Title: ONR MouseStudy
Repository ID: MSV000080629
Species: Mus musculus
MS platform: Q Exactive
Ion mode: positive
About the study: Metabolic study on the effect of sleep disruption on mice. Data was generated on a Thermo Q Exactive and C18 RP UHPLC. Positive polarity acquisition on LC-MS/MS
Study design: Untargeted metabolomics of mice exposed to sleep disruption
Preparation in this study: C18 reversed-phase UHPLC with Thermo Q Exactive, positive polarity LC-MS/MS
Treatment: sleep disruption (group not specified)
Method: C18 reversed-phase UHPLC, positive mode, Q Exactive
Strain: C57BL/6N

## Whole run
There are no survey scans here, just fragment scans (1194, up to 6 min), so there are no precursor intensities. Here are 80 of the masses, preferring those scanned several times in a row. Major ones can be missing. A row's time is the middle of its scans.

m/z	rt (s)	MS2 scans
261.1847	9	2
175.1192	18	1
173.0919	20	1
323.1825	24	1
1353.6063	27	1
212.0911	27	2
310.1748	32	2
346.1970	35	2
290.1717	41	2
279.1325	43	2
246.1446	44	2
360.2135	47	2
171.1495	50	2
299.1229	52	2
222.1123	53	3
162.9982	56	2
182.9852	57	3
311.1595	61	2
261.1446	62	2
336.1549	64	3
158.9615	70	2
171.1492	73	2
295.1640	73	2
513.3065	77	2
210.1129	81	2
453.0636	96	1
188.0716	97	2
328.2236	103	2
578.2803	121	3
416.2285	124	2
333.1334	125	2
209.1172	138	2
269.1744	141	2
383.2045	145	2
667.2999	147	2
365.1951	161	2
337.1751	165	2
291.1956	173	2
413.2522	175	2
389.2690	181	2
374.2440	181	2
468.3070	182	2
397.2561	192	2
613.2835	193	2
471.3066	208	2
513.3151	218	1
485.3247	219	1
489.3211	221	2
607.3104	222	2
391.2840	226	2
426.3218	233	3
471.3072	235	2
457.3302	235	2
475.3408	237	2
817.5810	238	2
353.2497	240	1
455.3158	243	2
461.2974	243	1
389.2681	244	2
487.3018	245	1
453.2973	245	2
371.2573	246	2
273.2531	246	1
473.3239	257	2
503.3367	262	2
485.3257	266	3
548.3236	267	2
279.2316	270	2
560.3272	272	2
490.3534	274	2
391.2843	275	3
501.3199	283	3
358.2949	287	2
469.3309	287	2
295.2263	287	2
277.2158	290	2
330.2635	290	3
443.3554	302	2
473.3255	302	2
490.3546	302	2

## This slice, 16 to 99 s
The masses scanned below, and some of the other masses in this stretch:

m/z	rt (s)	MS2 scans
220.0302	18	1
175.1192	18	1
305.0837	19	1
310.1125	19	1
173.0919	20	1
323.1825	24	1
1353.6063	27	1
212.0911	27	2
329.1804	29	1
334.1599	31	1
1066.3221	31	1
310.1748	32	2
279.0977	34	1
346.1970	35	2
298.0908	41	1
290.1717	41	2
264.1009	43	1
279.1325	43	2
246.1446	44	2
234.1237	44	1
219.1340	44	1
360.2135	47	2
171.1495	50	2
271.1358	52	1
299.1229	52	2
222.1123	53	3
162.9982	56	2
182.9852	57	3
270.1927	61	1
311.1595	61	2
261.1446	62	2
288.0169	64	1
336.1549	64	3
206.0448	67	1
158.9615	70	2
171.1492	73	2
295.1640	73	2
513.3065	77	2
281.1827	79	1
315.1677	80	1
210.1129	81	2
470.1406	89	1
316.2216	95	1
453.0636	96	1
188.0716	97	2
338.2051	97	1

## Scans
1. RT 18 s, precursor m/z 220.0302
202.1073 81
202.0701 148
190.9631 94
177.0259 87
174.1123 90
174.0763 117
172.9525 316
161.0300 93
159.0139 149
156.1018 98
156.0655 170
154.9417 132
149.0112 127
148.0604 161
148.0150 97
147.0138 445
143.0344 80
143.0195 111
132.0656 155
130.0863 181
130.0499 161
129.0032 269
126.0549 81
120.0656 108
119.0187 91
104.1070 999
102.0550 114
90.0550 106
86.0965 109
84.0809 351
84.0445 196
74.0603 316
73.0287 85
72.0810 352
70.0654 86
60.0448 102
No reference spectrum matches. No confident formula.

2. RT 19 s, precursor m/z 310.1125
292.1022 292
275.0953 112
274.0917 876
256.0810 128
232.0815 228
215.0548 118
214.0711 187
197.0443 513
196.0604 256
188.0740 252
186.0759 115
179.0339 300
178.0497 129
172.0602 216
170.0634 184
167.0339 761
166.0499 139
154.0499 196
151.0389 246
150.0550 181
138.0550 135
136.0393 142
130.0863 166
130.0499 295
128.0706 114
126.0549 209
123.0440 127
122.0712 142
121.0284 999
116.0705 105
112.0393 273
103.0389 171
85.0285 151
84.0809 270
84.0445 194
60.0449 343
[M+H]+ of N-acetylneuraminate (C11H19NO9); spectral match. OC(=O)C1(O)CC(O)C(N=C(C)O)C(C(O)C(O)CO)O1 The spectrum does not separate it from Aceneuramic acid (CC(=O)NC(C(O)CC(=O)C(=O)O)C(O)C(O)C(O)CO). Belongs to Organooxygen compounds.
Fragment ions:
60.0449: C2H6NO+
84.0445: C4H6NO+
85.0285: C4H5O2+
103.0389: C4H7O3+
112.0393: C5H6NO2+ (C6H14O7 lost)
121.0284: C7H5O2+
123.0440: C7H7O2+
126.0549: C6H8NO2+ (C5H12O7 lost)
130.0499: C5H8NO3+ (C6H12O6 lost)
136.0393: C7H6NO2+
138.0550: C7H8NO2+
150.0550: C8H8NO2+
151.0389: C8H7O3+
154.0499: C7H8NO3+
166.0499: C8H8NO3+
167.0339: C8H7O4+
172.0602: C7H10NO4+ (C4H10O5 lost)
178.0497: C9H8NO3+
179.0339: C9H7O4+
186.0759: C8H12NO4+ (C3H8O5 lost)
196.0604: C9H10NO4+
197.0443: C9H9O5+
214.0711: C9H12NO5+
215.0548: C9H11O6+
232.0815: C9H14NO6+ (C2H6O3 lost)
256.0810: C11H14NO6+ (3 H2O lost)
274.0917: C11H16NO7+ (2 H2O lost)
292.1022: C11H18NO8+ (H2O lost)

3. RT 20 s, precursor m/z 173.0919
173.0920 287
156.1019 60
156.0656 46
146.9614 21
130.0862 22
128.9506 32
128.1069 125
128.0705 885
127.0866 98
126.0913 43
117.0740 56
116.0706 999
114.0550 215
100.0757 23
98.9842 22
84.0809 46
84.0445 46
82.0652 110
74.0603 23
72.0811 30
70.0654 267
Ion formula C7H13N2O3+; adduct and structure open. Confidence 1.00. Class: Carboxylic acids and derivatives.
Fragment ions:
70.0654: C4H8N+ (C3H5NO3 lost)
82.0652: C5H8N+ (C2H5NO3 lost)
84.0445: C4H6NO+ (C3H7NO2 lost)
84.0809: C5H10N+ (C2H3NO3 lost)
114.0550: C5H8NO2+ (C2H5NO lost)
116.0706: C5H10NO2+ (C2H3NO lost)
127.0866: C6H11N2O+ (CH2O2 lost)
128.0705: C6H10NO2+ (CH3NO lost)
156.0656: C7H10NO3+ (NH3 lost)
173.0920: C7H13N2O3+ precursor

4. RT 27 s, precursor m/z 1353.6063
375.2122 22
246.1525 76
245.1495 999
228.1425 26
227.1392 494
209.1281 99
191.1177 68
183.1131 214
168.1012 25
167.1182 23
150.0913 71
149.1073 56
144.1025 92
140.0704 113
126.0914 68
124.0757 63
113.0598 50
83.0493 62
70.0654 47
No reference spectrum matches. No confident formula. Fragments with one fitting formula: 149.1073 C9H13N2+, 144.1025 C7H14NO2+.

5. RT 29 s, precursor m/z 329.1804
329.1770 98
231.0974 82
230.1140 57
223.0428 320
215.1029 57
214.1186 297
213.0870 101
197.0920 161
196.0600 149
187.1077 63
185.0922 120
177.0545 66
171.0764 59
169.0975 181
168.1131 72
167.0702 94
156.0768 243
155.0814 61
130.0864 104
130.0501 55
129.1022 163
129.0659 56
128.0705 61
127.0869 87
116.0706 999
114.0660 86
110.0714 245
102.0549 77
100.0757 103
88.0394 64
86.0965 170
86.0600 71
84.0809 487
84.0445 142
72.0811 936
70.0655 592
Likely formula C14H24N4O5 ([M+H]+, ion C14H25N4O5+). Confidence 0.94.
Fragment ions:
70.0655: C4H8N+
72.0811: C4H10N+
84.0445: C4H6NO+
84.0809: C5H10N+
86.0600: C4H8NO+
86.0965: C5H12N+
88.0394: C3H6NO2+
100.0757: C5H10NO+
102.0549: C4H8NO2+
110.0714: C5H8N3+
114.0660: C4H8N3O+
116.0706: C5H10NO2+
127.0869: C6H11N2O+
128.0705: C6H10NO2+
129.0659: C5H9N2O2+
129.1022: C6H13N2O+
130.0501: C5H8NO3+ (C9H17N3O2 lost)
130.0864: C6H12NO2+ (C8H13N3O3 lost)
155.0814: C7H11N2O2+ (C7H14N2O3 lost)
156.0768: C6H10N3O2+ (C8H15NO3 lost)
167.0702: C9H11O3+ (C5H14N4O2 lost)
168.1131: C8H14N3O+ (C6H11NO4 lost)
169.0975: C8H13N2O2+ (C6H12N2O3 lost)
171.0764: C7H11N2O3+ (C7H14N2O2 lost)
177.0545: C10H9O3+
185.0922: C8H13N2O3+ (C6H12N2O2 lost)
187.1077: C8H15N2O3+ (C6H10N2O2 lost)
196.0600: C9H10NO4+ (C5H15N3O lost)
197.0920: C9H13N2O3+ (C5H12N2O2 lost)
213.0870: C9H13N2O4+ (C5H12N2O lost)
214.1186: C9H16N3O3+ (C5H9NO2 lost)
215.1029: C9H15N2O4+ (C5H10N2O lost)
230.1140: C9H16N3O4+ (C5H9NO lost)
231.0974: C9H15N2O5+ (C5H10N2 lost)
Possible structures for C14H24N4O5 [M+H]+ (probability):
Val-Asn-Pro, CC(C)C(N)C(=O)NC(CC(N)=O)C(=O)N1CCCC1C(=O)O (0.47)
not listed (0.53)

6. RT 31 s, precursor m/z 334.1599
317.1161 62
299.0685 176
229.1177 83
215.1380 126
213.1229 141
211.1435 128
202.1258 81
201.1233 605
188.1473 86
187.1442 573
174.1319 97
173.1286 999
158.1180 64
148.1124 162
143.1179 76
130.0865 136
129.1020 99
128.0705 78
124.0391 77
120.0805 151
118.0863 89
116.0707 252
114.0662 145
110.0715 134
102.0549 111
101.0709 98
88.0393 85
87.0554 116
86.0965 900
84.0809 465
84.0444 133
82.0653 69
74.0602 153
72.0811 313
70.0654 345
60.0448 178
Likely formula C13H23N3O7 ([M+H]+, ion C13H24N3O7+). Confidence 0.95.
Fragment ions:
60.0448: C2H6NO+
70.0654: C4H8N+
72.0811: C4H10N+
74.0602: C3H8NO+
82.0653: C5H8N+
84.0444: C4H6NO+
84.0809: C5H10N+
86.0965: C5H12N+
87.0554: C3H7N2O+
88.0393: C3H6NO2+
101.0709: C4H9N2O+
102.0549: C4H8NO2+
110.0715: C5H8N3+
114.0662: C4H8N3O+
116.0707: C5H10NO2+
118.0863: C5H12NO2+
120.0805: C8H10N+
124.0391: C6H6NO2+
128.0705: C6H10NO2+
129.1020: C6H13N2O+
130.0865: C6H12NO2+
143.1179: C7H15N2O+ (C6H9NO6 lost)
148.1124: C10H14N+ (C3H10N2O7 lost)
158.1180: C8H16NO2+ (C5H8N2O5 lost)
173.1286: C8H17N2O2+ (C5H7NO5 lost)
187.1442: C9H19N2O2+ (C4H5NO5 lost)
201.1233: C9H17N2O3+ (C4H7NO4 lost)
211.1435: C11H19N2O2+ (C2H5NO5 lost)
213.1229: C10H17N2O3+ (C3H7NO4 lost)
215.1380: C10H19N2O3+ (C3H5NO4 lost)
229.1177: C10H17N2O4+ (C3H7NO3 lost)

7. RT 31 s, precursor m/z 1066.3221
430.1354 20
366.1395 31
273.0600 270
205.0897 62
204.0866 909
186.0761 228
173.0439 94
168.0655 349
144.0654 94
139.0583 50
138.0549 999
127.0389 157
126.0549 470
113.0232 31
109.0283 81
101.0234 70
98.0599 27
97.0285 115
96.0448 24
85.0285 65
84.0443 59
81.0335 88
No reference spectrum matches. No confident formula. Fragments with one fitting formula: 144.0654 C6H10NO3+, 101.0234 C4H5O3+, 85.0285 C4H5O2+, 84.0443 C4H6NO+.

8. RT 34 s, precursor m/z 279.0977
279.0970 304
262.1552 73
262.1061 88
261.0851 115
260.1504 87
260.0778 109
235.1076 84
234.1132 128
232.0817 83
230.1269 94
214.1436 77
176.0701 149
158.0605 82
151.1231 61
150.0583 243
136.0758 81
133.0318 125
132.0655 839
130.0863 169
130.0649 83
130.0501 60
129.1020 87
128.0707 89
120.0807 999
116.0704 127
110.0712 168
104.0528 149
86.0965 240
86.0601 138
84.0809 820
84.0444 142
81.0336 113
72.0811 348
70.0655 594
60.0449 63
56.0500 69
Ion formula probably C13H15N2O5+. This ion alone may not settle the call. Confidence 0.63.
Fragment ions:
56.0500: C3H6N+
60.0449: C2H6NO+
70.0655: C4H8N+
72.0811: C4H10N+
81.0336: C5H5O+ (C8H10N2O4 lost)
84.0444: C4H6NO+ (C9H9NO4 lost)
84.0809: C5H10N+ (C8H5NO5 lost)
86.0601: C4H8NO+ (C9H7NO4 lost)
116.0704: C5H10NO2+ (C8H5NO3 lost)
120.0807: C8H10N+ (C5H5NO5 lost)
128.0707: C6H10NO2+ (C7H5NO3 lost)
130.0501: C5H8NO3+ (C8H7NO2 lost)
130.0649: C9H8N+ (C4H7NO5 lost)
132.0655: C5H10NO3+ (C8H5NO2 lost)
136.0758: C8H10NO+ (C5H5NO4 lost)
158.0605: C10H8NO+ (C3H7NO4 lost)
176.0701: C10H10NO2+ (C3H5NO3 lost)
235.1076: C12H15N2O3+ (CO2 lost)
260.0778: C13H12N2O4+•
279.0970: C13H15N2O5+ precursor

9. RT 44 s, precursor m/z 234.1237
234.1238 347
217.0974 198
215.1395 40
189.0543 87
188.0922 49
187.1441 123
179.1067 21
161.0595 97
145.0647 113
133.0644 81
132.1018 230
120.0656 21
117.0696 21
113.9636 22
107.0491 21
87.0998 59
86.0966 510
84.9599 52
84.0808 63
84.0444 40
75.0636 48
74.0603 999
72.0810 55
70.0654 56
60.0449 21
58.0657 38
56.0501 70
Ion formula C12H16N3O2+; adduct and structure open. Confidence 0.98.
Fragment ions:
56.0501: C3H6N+ (C9H10N2O2 lost)
70.0654: C4H8N+ (C8H8N2O2 lost)
72.0810: C4H10N+ (C8H6N2O2 lost)
74.0603: C3H8NO+ (C9H8N2O lost)
84.0808: C5H10N+ (C7H6N2O2 lost)
86.0966: C5H12N+ (C7H4N2O2 lost)
133.0644: C9H9O+ (C3H7N3O lost)
145.0647: C10H9O+ (C2H7N3O lost)
161.0595: C10H9O2+ (C2H7N3 lost)
217.0974: C12H13N2O2+ (NH3 lost)
234.1238: C12H16N3O2+ precursor

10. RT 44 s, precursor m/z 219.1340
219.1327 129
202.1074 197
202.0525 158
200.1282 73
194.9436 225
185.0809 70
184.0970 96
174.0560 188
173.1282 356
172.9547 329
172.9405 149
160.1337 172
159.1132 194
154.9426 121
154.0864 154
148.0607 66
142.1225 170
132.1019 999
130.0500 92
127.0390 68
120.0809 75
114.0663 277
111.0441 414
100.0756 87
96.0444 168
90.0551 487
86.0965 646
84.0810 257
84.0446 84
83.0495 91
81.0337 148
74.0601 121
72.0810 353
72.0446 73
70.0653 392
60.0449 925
Likely formula C9H18N2O4 ([M+H]+, ion C9H19N2O4+). Confidence 0.92. Class: Carboxylic acids and derivatives.
Fragment ions:
60.0449: C2H6NO+ (C7H13NO3 lost)
70.0653: C4H8N+ (C5H11NO4 lost)
72.0446: C3H6NO+ (C6H13NO3 lost)
72.0810: C4H10N+ (C5H9NO4 lost)
74.0601: C3H8NO+ (C6H11NO3 lost)
81.0337: C5H5O+
83.0495: C5H7O+ (C4H12N2O3 lost)
84.0446: C4H6NO+ (C5H13NO3 lost)
84.0810: C5H10N+ (C4H9NO4 lost)
86.0965: C5H12N+ (C4H7NO4 lost)
90.0551: C3H8NO2+ (C6H11NO2 lost)
96.0444: C5H6NO+
100.0756: C5H10NO+ (C4H9NO3 lost)
111.0441: C6H7O2+
120.0809: C8H10N+
127.0390: C6H7O3+
130.0500: C5H8NO3+ (C4H11NO lost)
132.1019: C6H14NO2+ (C3H5NO2 lost)
142.1225: C8H16NO+ (CH3NO3 lost)
148.0607: C5H10NO4+ (C4H9N lost)
154.0864: C8H12NO2+
159.1132: C7H15N2O2+ (C2H4O2 lost)
160.1337: C8H18NO2+ (CHNO2 lost)
173.1282: C8H17N2O2+ (CH2O2 lost)
184.0970: C9H14NO3+ (H2O + NH3 lost)
202.1074: C9H16NO4+ (NH3 lost)
219.1327: C9H19N2O4+ precursor

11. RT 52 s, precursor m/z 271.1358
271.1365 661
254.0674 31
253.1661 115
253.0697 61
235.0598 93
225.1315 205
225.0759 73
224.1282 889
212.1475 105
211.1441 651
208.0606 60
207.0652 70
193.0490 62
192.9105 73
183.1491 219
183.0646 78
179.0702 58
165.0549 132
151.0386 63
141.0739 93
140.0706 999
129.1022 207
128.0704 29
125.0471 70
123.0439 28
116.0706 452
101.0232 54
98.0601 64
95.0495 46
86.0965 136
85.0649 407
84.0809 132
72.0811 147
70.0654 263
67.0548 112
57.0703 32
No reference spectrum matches. No confident formula. Fragments with one fitting formula: 116.0706 C5H10NO2+, 101.0232 C4H5O3+, 86.0965 C5H12N+, 70.0654 C4H8N+, 67.0548 C5H7+. Often a marker: 70.0654 (proline immonium); isomers are possible.

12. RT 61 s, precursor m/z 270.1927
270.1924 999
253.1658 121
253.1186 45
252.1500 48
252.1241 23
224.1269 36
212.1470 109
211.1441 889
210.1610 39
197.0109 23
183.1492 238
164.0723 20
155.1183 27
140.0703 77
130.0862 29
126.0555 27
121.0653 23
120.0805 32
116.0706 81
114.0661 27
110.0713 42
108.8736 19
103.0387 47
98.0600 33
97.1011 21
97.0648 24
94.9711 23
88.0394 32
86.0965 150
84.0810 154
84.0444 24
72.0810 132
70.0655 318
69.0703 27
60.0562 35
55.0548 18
Likely formula C12H23N5O2 ([M+H]+, ion C12H24N5O2+). Confidence 0.91. Class: Carboxylic acids and derivatives.
Fragment ions:
70.0655: C4H8N+
72.0810: C4H10N+ (C8H14N4O2 lost)
84.0810: C5H10N+ (C7H14N4O2 lost)
86.0965: C5H12N+ (C7H12N4O2 lost)
110.0713: C5H8N3+ (C7H16N2O2 lost)
116.0706: C5H10NO2+ (C7H14N4 lost)
140.0703: C7H10NO2+ (C5H14N4 lost)
183.1492: C10H19N2O+ (C2H5N3O lost)
210.1610: C11H20N3O+ (CH4N2O lost)
211.1441: C11H19N2O2+ (CH5N3 lost)
253.1658: C12H21N4O2+ (NH3 lost)
270.1924: C12H24N5O2+ precursor
Possible structures for C12H23N5O2 [M+H]+ (probability):
cyclo(L-Leu-Arg), CC(C)CC1NC(=O)C(CCCNC(=N)N)NC1=O (0.36)
CCC(C)C1NC(=O)C(CCCNC(=N)N)NC1=O (in silico) (0.08)
not listed (0.56)

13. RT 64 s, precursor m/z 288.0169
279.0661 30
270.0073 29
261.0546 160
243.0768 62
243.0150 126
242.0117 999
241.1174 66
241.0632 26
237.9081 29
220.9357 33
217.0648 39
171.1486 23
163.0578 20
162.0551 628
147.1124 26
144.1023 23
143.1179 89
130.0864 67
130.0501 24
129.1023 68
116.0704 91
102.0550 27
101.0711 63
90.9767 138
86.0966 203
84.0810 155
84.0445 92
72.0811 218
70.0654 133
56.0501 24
Likely formula C10H9NO7S ([M+H]+, ion C10H10NO7S+). Confidence 0.92.
Fragment ions:
84.0445: C4H6NO+
162.0551: C9H8NO2+ (CH2O5S lost)
242.0117: C9H8NO5S+ (CH2O2 lost)
Possible structures for C10H9NO7S [M+H]+ (probability):
O=C(O)CC1C(=O)Nc2ccc(OS(=O)(=O)O)cc21 (in silico) (0.11)
not listed (0.89)

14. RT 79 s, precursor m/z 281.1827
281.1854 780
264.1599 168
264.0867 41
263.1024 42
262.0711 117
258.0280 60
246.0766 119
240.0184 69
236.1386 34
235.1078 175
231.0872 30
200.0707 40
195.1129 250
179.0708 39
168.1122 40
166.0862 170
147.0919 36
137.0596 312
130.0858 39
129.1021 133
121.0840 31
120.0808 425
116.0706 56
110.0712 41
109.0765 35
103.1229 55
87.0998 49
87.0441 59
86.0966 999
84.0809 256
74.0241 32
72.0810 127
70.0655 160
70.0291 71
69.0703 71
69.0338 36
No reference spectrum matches. Candidate ion formulas, none certain: C10H25N4O5+, score 0.63. Top candidate: [M+H]+ of C10H24N4O5. Under C10H25N4O5+: peaks explained: 168.1122 C8H14N3O+, 166.0862 C9H12NO2+, 137.0596 C8H9O2+, 129.1021 C6H13N2O+, 120.0808 C8H10N+, 116.0706 C5H10NO2+, 110.0712 C5H8N3+, 103.1229 C5H15N2+, 87.0441 C4H7O2+, 86.0966 C5H12N+, 84.0809 C5H10N+, 72.0810 C4H10N+, 70.0655 C4H8N+, 70.0291 C3H4NO+, 69.0703 C5H9+.

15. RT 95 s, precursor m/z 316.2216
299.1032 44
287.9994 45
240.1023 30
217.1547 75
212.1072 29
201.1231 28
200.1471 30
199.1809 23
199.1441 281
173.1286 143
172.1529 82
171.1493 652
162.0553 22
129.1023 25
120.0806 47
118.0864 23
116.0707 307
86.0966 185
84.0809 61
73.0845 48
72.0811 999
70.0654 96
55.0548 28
Likely CC(C)C(N)C(=O)NC(C(=O)NC(C(=O)O)C(C)C)C(C)C or a close isomer (C15H29N3O4, [M+H]+). Confidence 0.71. Class: Polypeptides.
Fragment ions:
70.0654: C4H8N+
72.0811: C4H10N+
84.0809: C5H10N+
86.0966: C5H12N+
116.0707: C5H10NO2+
120.0806: C8H10N+
171.1493: C9H19N2O+ (C6H11NO3 lost)
173.1286: C8H17N2O2+ (C7H13NO2 lost)
199.1441: C10H19N2O2+ (C5H11NO2 lost)
217.1547: C10H21N2O3+ (C5H9NO lost)

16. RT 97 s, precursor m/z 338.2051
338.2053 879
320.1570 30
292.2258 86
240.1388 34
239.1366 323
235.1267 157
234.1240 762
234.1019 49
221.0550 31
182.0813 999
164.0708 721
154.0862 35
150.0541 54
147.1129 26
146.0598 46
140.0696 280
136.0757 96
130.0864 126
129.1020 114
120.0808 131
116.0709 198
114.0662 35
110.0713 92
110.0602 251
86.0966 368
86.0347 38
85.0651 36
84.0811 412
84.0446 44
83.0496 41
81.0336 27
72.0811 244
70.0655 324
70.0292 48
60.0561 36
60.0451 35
Elutes with scan 15, and the two masses fit one molecule, C15H29N3O4, as [M+H]+ there and [M+Na]+ here. That would make the ion C15H29N3NaO4+.
Fragment ions:
70.0292: C3H4NO+
70.0655: C4H8N+
72.0811: C4H10N+
83.0496: C5H7O+
84.0446: C4H6NO+
84.0811: C5H10N+
86.0966: C5H12N+
110.0602: C6H8NO+
110.0713: C5H8N3+
116.0709: C5H10NO2+
120.0808: C8H10N+
129.1020: C6H13N2O+
130.0864: C6H12NO2+
136.0757: C8H10NO+
146.0598: C9H8NO+
150.0541: C8H8NO2+
164.0708: C9H10NO2+
182.0813: C9H12NO3+
239.1366: C10H20N2NaO3+ (C5H9NO lost)
338.2053: C15H29N3NaO4+ precursor
Possible structures for C15H29N3O4 [M+Na]+ (probability):
CC(C)C(N)C(=O)NC(C(=O)NC(C(=O)O)C(C)C)C(C)C (0.23)
not listed (0.77)

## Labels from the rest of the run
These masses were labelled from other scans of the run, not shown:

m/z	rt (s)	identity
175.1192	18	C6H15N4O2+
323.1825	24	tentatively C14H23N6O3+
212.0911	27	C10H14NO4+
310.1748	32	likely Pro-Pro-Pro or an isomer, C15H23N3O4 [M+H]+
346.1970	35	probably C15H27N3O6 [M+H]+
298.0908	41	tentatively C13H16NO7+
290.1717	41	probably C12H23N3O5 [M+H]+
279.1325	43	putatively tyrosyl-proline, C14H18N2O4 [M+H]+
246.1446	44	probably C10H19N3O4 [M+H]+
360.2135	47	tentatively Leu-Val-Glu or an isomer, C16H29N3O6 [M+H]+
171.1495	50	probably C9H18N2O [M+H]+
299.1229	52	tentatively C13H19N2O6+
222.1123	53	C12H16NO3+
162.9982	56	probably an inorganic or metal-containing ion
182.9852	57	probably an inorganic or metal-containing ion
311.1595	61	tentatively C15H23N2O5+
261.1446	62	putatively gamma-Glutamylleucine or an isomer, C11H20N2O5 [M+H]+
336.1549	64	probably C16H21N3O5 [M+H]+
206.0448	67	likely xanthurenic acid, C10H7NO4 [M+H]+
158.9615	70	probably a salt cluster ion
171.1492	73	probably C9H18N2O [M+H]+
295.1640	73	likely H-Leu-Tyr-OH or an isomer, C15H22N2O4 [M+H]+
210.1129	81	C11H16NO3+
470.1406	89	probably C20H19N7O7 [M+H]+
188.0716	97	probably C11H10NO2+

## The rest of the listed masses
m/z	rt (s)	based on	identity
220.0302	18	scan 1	not assigned
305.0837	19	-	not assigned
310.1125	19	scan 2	putatively N-acetylneuraminate or an isomer, C11H19NO9 [M+H]+
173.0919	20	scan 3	C7H13N2O3+
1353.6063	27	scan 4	not assigned
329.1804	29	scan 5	probably C14H24N4O5 [M+H]+
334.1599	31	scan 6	probably C13H23N3O7 [M+H]+
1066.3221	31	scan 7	not assigned
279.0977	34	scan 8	tentatively C13H15N2O5+
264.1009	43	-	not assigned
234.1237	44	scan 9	C12H16N3O2+
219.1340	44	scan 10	probably C9H18N2O4 [M+H]+
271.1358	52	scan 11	not assigned
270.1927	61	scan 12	probably C12H23N5O2 [M+H]+
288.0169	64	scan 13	probably C10H9NO7S [M+H]+
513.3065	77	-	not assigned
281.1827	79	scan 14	not assigned
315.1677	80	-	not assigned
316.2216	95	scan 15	likely CC(C)C(N)C(=O)NC(C(=O)NC(C(=O)O)C(C)C)C(C)C or an isomer, C15H29N3O4 [M+H]+
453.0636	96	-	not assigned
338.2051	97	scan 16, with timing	probably [M+Na]+ of the molecule that gives 316.2216 (likely CC(C)C(N)C(=O)NC(C(=O)NC(C(=O)O)C(C)C)C(C)C or an isomer)

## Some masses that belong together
- At 95 s, 2 masses probably come from one molecule, likely CC(C)C(N)C(=O)NC(C(=O)NC(C(=O)O)C(C)C)C(C)C or an isomer (C15H29N3O4): 316.2216 [M+H]+ and 338.2051 [M+Na]+.